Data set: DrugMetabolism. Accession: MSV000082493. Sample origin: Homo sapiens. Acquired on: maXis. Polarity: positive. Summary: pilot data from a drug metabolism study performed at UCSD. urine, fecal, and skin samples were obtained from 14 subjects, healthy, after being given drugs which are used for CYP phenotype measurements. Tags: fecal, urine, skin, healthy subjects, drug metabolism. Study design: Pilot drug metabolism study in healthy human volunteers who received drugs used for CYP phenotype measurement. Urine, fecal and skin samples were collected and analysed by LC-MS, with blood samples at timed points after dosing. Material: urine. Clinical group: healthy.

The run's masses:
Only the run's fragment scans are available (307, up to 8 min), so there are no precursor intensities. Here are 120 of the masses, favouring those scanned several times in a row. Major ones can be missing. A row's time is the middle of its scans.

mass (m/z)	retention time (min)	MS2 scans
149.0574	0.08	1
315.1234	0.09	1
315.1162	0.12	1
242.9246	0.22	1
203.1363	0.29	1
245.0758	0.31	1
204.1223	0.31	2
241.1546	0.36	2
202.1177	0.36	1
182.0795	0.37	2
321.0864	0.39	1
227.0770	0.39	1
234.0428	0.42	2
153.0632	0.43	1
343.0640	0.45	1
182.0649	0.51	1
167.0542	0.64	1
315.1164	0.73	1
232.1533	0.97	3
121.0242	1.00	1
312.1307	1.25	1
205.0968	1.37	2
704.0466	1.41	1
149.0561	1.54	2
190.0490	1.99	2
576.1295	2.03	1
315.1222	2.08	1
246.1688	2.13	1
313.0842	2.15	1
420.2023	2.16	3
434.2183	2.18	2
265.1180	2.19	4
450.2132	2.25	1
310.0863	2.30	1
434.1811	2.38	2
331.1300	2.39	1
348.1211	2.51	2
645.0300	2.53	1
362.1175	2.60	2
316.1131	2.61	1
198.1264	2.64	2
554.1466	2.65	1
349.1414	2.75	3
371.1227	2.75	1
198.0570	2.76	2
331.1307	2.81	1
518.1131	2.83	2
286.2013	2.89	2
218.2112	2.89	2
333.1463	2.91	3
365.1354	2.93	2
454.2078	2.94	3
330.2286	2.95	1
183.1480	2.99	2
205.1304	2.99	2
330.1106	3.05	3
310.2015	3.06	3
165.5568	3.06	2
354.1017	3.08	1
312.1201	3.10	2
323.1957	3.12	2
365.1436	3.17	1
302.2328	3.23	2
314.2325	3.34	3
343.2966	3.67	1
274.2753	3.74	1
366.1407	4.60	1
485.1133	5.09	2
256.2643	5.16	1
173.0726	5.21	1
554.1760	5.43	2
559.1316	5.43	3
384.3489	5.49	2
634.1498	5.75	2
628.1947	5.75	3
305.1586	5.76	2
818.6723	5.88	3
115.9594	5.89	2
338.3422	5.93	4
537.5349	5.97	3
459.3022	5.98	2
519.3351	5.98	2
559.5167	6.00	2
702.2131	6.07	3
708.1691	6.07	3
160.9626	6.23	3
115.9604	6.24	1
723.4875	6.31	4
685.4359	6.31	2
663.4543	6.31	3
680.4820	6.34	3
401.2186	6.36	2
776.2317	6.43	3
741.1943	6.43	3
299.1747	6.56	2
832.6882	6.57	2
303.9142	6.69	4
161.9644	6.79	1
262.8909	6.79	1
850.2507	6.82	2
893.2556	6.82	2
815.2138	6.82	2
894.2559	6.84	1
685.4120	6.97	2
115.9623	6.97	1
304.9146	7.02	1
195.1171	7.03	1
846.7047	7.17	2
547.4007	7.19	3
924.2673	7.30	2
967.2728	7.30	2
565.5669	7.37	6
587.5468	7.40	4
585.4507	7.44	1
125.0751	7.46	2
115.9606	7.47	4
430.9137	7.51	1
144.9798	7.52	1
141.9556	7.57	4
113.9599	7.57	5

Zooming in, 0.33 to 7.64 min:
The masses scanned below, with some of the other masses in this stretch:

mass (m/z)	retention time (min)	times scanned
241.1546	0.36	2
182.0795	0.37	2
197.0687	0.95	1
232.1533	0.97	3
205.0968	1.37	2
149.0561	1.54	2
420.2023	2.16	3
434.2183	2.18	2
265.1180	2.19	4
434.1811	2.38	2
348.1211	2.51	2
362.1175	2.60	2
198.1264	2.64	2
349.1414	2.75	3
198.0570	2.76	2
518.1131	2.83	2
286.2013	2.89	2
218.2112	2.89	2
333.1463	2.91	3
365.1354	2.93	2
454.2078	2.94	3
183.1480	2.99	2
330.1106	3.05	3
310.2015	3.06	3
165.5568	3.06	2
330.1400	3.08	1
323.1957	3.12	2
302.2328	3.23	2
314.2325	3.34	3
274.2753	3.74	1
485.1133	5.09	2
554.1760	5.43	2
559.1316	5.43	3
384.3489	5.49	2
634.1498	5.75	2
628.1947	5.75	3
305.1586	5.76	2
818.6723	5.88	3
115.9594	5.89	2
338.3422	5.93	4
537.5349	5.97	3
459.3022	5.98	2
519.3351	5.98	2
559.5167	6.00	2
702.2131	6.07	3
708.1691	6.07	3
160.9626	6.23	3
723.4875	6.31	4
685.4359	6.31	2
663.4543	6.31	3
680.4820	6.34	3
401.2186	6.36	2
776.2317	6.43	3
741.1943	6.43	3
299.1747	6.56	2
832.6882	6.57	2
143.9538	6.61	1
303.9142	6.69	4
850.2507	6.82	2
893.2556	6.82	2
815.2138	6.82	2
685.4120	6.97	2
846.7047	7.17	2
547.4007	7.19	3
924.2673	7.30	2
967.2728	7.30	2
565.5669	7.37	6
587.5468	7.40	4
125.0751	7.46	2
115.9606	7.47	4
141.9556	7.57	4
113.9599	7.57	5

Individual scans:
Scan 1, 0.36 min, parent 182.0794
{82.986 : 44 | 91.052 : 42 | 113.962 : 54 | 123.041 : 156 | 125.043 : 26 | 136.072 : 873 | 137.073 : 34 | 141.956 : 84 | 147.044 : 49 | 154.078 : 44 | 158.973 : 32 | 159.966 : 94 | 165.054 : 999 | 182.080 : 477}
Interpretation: [M+H]+, C9H11NO3, NC(Cc1ccc(O)cc1)C(=O)O, Tyrosine [level 2].
Peaks:
  182.080: precursor
  165.054: C9H9O3+
  147.044: C9H7O2+

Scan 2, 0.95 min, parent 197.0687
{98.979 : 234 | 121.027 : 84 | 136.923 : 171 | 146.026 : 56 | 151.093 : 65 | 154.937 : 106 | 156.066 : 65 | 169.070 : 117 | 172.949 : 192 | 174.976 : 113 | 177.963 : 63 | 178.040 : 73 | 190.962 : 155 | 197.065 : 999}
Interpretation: Best ion formula, uncertain: C7H9N4O3+. This scan alone may not settle the call.

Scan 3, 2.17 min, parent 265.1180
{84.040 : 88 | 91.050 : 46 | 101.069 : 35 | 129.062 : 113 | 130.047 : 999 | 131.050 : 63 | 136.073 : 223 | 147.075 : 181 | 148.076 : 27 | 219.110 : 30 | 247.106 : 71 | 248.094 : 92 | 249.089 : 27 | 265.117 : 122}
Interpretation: [M+H]+ of Phenylacetylglutamine (C13H16N2O4); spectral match. NC(=O)CCC(NC(=O)Cc1ccccc1)C(=O)O.
Peaks:
  265.117: precursor
  247.106: C13H15N2O3+
  219.110: C12H15N2O2+
  147.075: C5H11N2O3+
  91.050: C2H7N2O2+

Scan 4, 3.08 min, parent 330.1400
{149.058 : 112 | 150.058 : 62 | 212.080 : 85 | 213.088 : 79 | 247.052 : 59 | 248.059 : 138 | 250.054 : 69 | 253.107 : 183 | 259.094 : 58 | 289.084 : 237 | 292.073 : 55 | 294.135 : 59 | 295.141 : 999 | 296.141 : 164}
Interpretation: Reads as metal adduct ion. Estimated probability 0.51.

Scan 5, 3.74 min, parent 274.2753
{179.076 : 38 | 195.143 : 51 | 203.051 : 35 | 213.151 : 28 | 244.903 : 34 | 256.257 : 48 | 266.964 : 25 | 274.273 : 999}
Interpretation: Best ion formula, uncertain: C16H36NO2+. This scan alone may not settle the call.

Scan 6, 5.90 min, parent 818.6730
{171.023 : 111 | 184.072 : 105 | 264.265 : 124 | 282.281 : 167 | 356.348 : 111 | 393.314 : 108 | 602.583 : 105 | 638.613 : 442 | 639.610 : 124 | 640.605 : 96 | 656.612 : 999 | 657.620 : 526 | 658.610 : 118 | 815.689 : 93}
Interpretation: C46H92NO10+; most likely C46H91NO10 as [M+H]+. No structure assigned. Estimated probability 0.92.
Peaks:
  658.610: C43H80NO3+
  657.620: C44H81O3+
  656.612: C40H82NO5+
  640.605: C43H78NO2+
  639.610: C44H79O2+
  393.314: C28H41O+
  356.348: C22H46NO2+
  282.281: C18H36NO+
  264.265: C18H34N+

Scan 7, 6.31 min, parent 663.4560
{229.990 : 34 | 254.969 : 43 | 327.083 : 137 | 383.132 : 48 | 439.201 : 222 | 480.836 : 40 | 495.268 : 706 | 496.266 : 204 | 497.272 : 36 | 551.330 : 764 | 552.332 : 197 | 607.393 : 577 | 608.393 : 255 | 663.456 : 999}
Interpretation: Tentative: Tris(2,4-di-tert-butylphenyl)phosphate (C42H63O4P, [M+H]+), CC(C)(C)c1ccc(OP(=O)(Oc2ccc(C(C)(C)C)cc2C(C)(C)C)Oc2ccc(C(C)(C)C)cc2C(C)(C)C)c(C(C)(C)C)c1, or a close isomer.
Peaks:
  663.456: precursor
  607.393: C38H56O4P+
  551.330: C34H48O4P+
  495.268: C30H40O4P+
  439.201: C26H32O4P+

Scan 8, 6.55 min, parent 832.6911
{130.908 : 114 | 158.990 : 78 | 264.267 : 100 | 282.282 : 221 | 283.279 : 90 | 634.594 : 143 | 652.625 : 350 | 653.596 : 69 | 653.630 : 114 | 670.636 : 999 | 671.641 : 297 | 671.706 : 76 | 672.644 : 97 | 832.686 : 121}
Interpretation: C47H94NO10+; most likely C47H93NO10 as [M+H]+. No structure assigned. Estimated probability 0.74.
Peaks:
  832.686: precursor
  670.636: C41H84NO5+
  652.625: C41H82NO4+
  264.267: C18H34N+

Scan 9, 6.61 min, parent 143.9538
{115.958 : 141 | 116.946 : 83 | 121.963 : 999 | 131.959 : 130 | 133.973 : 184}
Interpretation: Reads as inorganic or metal-containing ion. Estimated probability 0.80.

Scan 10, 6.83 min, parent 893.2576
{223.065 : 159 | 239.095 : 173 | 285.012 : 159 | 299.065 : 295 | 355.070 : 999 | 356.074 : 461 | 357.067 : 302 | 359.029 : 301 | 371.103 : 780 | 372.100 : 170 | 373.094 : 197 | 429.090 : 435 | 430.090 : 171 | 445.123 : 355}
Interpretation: Reads as siloxane background ion. This scan alone may not settle the call. Estimated probability 0.93.

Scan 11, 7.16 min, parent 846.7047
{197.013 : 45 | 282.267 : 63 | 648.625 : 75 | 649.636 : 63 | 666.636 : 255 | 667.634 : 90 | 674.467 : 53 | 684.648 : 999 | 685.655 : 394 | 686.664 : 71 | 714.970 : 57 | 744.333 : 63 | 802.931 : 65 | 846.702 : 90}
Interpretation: Likely the lipid HexCer 42:0;O4 (C48H95NO10, [M+H]+). Estimated probability 0.74.
Peaks:
  846.702: precursor
  686.664: C42H88NO5+
  684.648: C42H86NO5+
  667.634: C46H83O2+
  666.636: C42H84NO4+
  648.625: C42H82NO3+

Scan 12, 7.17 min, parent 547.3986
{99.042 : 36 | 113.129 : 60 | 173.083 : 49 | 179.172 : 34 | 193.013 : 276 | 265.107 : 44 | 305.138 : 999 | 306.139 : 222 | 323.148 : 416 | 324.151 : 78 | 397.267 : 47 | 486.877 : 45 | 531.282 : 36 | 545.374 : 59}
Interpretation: Tentatively Tris(2-ethylhexyl)trimellitate, CCCCC(CC)COC(=O)c1ccc(C(=O)OCC(CC)CCCC)c(C(=O)OCC(CC)CCCC)c1 or a related isomer (C33H54O6, [M+H]+). This scan alone may not settle the call. Estimated probability 0.52.
Ranked candidates for C33H54O6 [M+H]+:
  Tris(2-ethylhexyl)trimellitate, CCCCC(CC)COC(=O)c1ccc(C(=O)OCC(CC)CCCC)c(C(=O)OCC(CC)CCCC)c1 0.31
  tris(2-methylheptyl) benzene-1,2,4-tricarboxylate, CCCCCC(C)COC(=O)c1ccc(C(=O)OCC(C)CCCCC)c(C(=O)OCC(C)CCCCC)c1 0.17
  trioctyl benzene-1,2,4-tricarboxylate, CCCCCCCCOC(=O)c1ccc(C(=O)OCCCCCCCC)c(C(=O)OCCCCCCCC)c1 0.11
  CCCCCC(C)COC(=O)c1ccc(C(=O)OCCC(C)CCCC)c(C(=O)OCCCCC(C)CC)c1 0.04
  none of these 0.37
Peaks:
  323.148: C17H23O6+
  305.138: C17H21O5+
  265.107: C14H17O5+
  193.013: C9H5O5+

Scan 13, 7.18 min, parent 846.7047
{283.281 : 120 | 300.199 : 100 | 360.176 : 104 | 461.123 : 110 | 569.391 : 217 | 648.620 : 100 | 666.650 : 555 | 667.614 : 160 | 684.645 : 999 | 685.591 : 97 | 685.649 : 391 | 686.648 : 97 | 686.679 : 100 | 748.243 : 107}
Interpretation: Best ion formula, uncertain: C48H96NO10+. Estimated probability 0.74.
Peaks:
  686.679: C46H88NO2+
  685.591: C41H81O7+
  684.645: C42H86NO5+
  667.614: C42H83O5+
  666.650: C46H84NO+
  648.620: C42H82NO3+

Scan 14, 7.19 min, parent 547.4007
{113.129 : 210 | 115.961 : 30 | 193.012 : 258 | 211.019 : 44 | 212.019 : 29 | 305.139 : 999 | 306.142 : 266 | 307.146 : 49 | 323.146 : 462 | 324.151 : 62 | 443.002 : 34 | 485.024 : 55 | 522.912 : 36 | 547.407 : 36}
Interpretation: C33H55O6+; most likely C33H54O6 as [M+H]+. No structure assigned. Estimated probability 0.94.
Peaks:
  323.146: C17H23O6+
  305.139: C17H21O5+
  193.012: C9H5O5+

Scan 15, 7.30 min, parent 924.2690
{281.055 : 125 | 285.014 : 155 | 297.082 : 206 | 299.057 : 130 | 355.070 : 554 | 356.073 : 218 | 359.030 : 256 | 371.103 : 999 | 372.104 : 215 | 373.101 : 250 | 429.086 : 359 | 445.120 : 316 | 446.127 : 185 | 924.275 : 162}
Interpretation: Reads as siloxane background ion. This scan alone may not settle the call. Estimated probability 0.93.

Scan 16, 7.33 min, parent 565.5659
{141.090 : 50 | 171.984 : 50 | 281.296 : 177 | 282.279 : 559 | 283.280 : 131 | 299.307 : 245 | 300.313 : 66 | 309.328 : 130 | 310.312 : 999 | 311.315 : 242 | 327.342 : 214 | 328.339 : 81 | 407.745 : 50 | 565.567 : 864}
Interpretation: Likely N-[2-(hexadecanoylamino)ethyl]octadecanamide, CCCCCCCCCCCCCCCCCC(=O)NCCNC(=O)CCCCCCCCCCCCCCC or a close isomer (C36H72N2O2, [M+H]+). Estimated probability 0.75.
Peaks:
  565.567: precursor
  310.312: C20H40NO+
  309.328: C20H41N2+
  299.307: C18H39N2O+
  282.279: C18H36NO+
  281.296: C18H37N2+
  141.090: C8H13O2+

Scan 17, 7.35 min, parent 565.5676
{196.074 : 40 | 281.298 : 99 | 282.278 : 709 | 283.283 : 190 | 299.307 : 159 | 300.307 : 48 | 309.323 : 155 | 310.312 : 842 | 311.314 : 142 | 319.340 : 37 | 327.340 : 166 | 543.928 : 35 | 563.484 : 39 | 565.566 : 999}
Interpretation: Likely N-[2-(hexadecanoylamino)ethyl]octadecanamide, CCCCCCCCCCCCCCCCCC(=O)NCCNC(=O)CCCCCCCCCCCCCCC or a close isomer (C36H72N2O2, [M+H]+). Estimated probability 0.71.
Peaks:
  565.566: precursor
  310.312: C20H40NO+
  309.323: C20H41N2+
  299.307: C18H39N2O+
  282.278: C18H36NO+

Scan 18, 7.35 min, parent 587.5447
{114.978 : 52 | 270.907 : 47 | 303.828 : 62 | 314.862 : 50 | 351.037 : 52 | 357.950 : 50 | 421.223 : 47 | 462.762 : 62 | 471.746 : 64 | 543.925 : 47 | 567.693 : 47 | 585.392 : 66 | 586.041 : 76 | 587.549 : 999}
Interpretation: Appears at about the same time as scan 16, and together they fit one molecule, C36H72N2O2, as [M+H]+ there and [M+Na]+ here. The ion is then C36H72N2NaO2+.

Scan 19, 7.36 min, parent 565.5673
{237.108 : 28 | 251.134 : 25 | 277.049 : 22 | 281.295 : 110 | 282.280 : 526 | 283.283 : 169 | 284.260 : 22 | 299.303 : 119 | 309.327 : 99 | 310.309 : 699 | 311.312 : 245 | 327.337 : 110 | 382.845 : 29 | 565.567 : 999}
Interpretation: Likely N-[2-(hexadecanoylamino)ethyl]octadecanamide, CCCCCCCCCCCCCCCCCC(=O)NCCNC(=O)CCCCCCCCCCCCCCC or a close isomer (C36H72N2O2, [M+H]+). Estimated probability 0.71.
Peaks:
  565.567: precursor
  327.337: C20H43N2O+
  310.309: C20H40NO+
  309.327: C20H41N2+
  299.303: C18H39N2O+
  282.280: C18H36NO+
  281.295: C18H37N2+

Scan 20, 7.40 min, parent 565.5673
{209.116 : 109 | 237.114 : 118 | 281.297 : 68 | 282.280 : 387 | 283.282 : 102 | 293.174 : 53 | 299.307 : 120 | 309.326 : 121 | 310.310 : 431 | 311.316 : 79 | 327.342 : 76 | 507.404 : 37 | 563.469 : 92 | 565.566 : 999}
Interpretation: Likely N-[2-(hexadecanoylamino)ethyl]octadecanamide, CCCCCCCCCCCCCCCCCC(=O)NCCNC(=O)CCCCCCCCCCCCCCC or a close isomer (C36H72N2O2, [M+H]+). Estimated probability 0.70.
Peaks:
  565.566: precursor
  310.310: C20H40NO+
  309.326: C20H41N2+
  299.307: C18H39N2O+
  282.280: C18H36NO+

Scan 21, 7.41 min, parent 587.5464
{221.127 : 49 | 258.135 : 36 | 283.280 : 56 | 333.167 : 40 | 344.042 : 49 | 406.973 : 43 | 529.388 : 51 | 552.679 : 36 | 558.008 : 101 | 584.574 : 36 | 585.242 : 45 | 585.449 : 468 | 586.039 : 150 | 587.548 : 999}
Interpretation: Appears at about the same time as scan 16, and the two masses fit one molecule, C36H72N2O2, as [M+H]+ there and [M+Na]+ here. That would make the ion C36H72N2NaO2+.

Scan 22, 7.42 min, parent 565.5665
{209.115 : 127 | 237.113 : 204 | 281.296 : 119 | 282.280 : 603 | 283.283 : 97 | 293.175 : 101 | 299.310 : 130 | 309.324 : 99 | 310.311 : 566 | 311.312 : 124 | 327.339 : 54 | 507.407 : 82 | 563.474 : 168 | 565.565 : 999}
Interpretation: Likely N-[2-(hexadecanoylamino)ethyl]octadecanamide, CCCCCCCCCCCCCCCCCC(=O)NCCNC(=O)CCCCCCCCCCCCCCC or a close isomer (C36H72N2O2, [M+H]+). Estimated probability 0.77.
Peaks:
  565.565: precursor
  327.339: C20H43N2O+
  310.311: C20H40NO+
  309.324: C20H41N2+
  282.280: C18H36NO+
  281.296: C18H37N2+

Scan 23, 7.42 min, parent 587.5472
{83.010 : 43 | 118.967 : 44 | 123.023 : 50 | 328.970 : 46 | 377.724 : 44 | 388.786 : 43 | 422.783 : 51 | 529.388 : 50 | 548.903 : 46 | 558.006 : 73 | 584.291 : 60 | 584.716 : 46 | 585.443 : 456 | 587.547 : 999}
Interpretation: Comes out with scan 16, and together they fit one molecule, C36H72N2O2, as [M+H]+ there and [M+Na]+ here. That would make the ion C36H72N2NaO2+.

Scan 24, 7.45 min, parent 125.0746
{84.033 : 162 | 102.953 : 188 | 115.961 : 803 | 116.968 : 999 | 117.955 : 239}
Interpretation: Reads as inorganic or metal-containing ion. This scan alone may not settle the call. Estimated probability 0.78.

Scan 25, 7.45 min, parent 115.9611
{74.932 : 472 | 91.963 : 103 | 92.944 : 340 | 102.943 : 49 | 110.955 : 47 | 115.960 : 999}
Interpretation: Reads as inorganic or metal-containing ion. Estimated probability 0.80.

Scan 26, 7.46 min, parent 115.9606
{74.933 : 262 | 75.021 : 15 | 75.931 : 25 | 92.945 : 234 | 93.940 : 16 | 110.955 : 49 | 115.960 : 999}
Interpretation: Reads as inorganic or metal-containing ion. Estimated probability 0.80.

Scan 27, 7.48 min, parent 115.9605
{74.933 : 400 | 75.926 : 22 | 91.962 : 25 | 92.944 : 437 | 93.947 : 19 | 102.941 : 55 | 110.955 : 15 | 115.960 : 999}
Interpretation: Reads as inorganic or metal-containing ion. Estimated probability 0.80.

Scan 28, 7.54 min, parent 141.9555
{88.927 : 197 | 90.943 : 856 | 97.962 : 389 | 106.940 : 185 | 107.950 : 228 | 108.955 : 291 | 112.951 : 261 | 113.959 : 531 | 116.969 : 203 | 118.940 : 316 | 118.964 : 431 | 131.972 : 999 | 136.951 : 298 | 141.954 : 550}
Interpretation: Reads as inorganic or metal-containing ion. Estimated probability 0.80.

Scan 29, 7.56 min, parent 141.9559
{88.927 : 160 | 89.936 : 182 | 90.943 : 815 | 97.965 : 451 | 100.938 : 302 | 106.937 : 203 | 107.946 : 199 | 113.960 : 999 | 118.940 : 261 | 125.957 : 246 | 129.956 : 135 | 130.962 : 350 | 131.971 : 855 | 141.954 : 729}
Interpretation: Reads as inorganic or metal-containing ion. Estimated probability 0.80.

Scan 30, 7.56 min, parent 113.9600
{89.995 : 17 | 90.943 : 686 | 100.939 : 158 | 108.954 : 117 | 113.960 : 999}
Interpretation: Reads as inorganic or metal-containing ion. Estimated probability 0.80.

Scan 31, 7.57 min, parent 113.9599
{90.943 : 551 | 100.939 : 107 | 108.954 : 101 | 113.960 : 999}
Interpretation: Reads as inorganic or metal-containing ion. Estimated probability 0.80.

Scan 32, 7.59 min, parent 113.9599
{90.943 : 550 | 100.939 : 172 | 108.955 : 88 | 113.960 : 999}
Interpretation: Reads as inorganic or metal-containing ion. Estimated probability 0.80.

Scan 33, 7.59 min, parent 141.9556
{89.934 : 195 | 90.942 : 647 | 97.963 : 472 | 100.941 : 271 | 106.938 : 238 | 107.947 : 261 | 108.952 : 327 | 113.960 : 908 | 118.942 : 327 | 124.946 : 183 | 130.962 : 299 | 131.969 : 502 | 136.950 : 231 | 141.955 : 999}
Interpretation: Reads as inorganic or metal-containing ion. Estimated probability 0.80.

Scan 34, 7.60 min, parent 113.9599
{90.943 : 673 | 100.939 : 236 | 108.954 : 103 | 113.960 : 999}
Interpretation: Reads as inorganic or metal-containing ion. Estimated probability 0.80.

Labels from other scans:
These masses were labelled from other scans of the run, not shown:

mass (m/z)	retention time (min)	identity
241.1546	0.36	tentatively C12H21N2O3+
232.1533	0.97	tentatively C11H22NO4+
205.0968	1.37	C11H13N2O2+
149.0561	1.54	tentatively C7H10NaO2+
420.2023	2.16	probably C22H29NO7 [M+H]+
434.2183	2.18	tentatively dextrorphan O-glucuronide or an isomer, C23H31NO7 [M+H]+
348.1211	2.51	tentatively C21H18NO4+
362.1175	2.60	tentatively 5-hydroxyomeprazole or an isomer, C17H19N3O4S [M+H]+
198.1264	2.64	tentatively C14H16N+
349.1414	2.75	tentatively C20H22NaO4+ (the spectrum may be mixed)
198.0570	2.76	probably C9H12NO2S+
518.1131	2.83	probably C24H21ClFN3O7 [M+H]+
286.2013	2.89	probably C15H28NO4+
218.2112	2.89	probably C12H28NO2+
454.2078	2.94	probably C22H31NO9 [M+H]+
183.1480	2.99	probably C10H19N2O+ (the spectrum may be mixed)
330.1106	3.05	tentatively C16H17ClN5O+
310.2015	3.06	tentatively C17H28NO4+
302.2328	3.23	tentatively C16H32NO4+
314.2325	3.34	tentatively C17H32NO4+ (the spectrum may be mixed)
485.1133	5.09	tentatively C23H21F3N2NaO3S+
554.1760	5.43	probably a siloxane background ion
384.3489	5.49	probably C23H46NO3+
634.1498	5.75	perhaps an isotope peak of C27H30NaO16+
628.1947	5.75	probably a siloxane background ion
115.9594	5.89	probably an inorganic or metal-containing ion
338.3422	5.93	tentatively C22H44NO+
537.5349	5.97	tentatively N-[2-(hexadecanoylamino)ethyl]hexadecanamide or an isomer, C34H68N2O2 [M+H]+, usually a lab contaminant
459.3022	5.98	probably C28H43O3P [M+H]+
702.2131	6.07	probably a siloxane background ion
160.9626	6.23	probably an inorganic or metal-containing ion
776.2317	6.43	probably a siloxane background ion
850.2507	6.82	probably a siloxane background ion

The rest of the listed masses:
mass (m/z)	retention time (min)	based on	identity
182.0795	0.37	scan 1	putatively Tyrosine, C9H11NO3 [M+H]+
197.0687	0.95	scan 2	tentatively C7H9N4O3+
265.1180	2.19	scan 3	putatively Phenylacetylglutamine, C13H16N2O4 [M+H]+
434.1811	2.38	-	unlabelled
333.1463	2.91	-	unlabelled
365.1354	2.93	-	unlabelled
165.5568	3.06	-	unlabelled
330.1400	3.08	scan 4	probably a metal adduct ion
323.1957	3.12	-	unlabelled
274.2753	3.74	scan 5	tentatively C16H36NO2+
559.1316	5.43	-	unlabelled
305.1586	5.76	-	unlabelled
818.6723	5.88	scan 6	probably C46H91NO10 [M+H]+
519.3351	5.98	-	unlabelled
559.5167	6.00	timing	probably [M+Na]+ of the molecule that gives 537.5349 (tentatively N-[2-(hexadecanoylamino)ethyl]hexadecanamide or an isomer), usually a lab contaminant
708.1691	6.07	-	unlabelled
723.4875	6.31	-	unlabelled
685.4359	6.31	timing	probably [M+Na]+ of the molecule that gives 663.4543 (tentatively Tris(2,4-di-tert-butylphenyl)phosphate or an isomer), usually a lab contaminant
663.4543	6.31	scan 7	tentatively Tris(2,4-di-tert-butylphenyl)phosphate or an isomer, C42H63O4P [M+H]+, usually a lab contaminant
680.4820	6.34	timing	probably [M+NH4]+ of the molecule that gives 663.4543 (tentatively Tris(2,4-di-tert-butylphenyl)phosphate or an isomer), usually a lab contaminant
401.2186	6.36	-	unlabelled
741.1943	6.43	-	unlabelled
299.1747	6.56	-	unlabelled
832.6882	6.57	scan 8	probably C47H93NO10 [M+H]+
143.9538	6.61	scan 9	probably an inorganic or metal-containing ion
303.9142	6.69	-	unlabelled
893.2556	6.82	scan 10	probably a siloxane background ion
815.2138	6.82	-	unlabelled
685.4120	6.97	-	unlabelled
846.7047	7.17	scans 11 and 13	likely HexCer 42:0;O4, C48H95NO10 [M+H]+
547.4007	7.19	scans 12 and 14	tentatively Tris(2-ethylhexyl)trimellitate or an isomer, C33H54O6 [M+H]+, usually a lab contaminant
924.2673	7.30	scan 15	probably a siloxane background ion
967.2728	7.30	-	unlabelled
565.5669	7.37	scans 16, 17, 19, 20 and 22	likely N-[2-(hexadecanoylamino)ethyl]octadecanamide or an isomer, C36H72N2O2 [M+H]+, usually a lab contaminant
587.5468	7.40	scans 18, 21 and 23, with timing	probably [M+Na]+ of the molecule that gives 565.5669 (likely N-[2-(hexadecanoylamino)ethyl]octadecanamide or an isomer), usually a lab contaminant
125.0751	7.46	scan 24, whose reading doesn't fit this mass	unlabelled
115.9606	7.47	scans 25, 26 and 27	probably an inorganic or metal-containing ion
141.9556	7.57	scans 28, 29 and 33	probably an inorganic or metal-containing ion
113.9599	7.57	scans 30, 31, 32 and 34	probably an inorganic or metal-containing ion

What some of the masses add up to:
- At 5.97 min, 2 masses probably come from one molecule, tentatively N-[2-(hexadecanoylamino)ethyl]hexadecanamide or an isomer (C34H68N2O2), usually a lab contaminant: 537.5349 [M+H]+ and 559.5167 [M+Na]+.
- At 6.31 min, 3 masses probably come from one molecule, tentatively Tris(2,4-di-tert-butylphenyl)phosphate or an isomer (C42H63O4P), usually a lab contaminant: 663.4543 [M+H]+, 685.4359 [M+Na]+ and 680.4820 [M+NH4]+.
- At 7.37 min, 2 masses probably come from one molecule, likely N-[2-(hexadecanoylamino)ethyl]octadecanamide or an isomer (C36H72N2O2), usually a lab contaminant: 565.5669 [M+H]+ and 587.5468 [M+Na]+.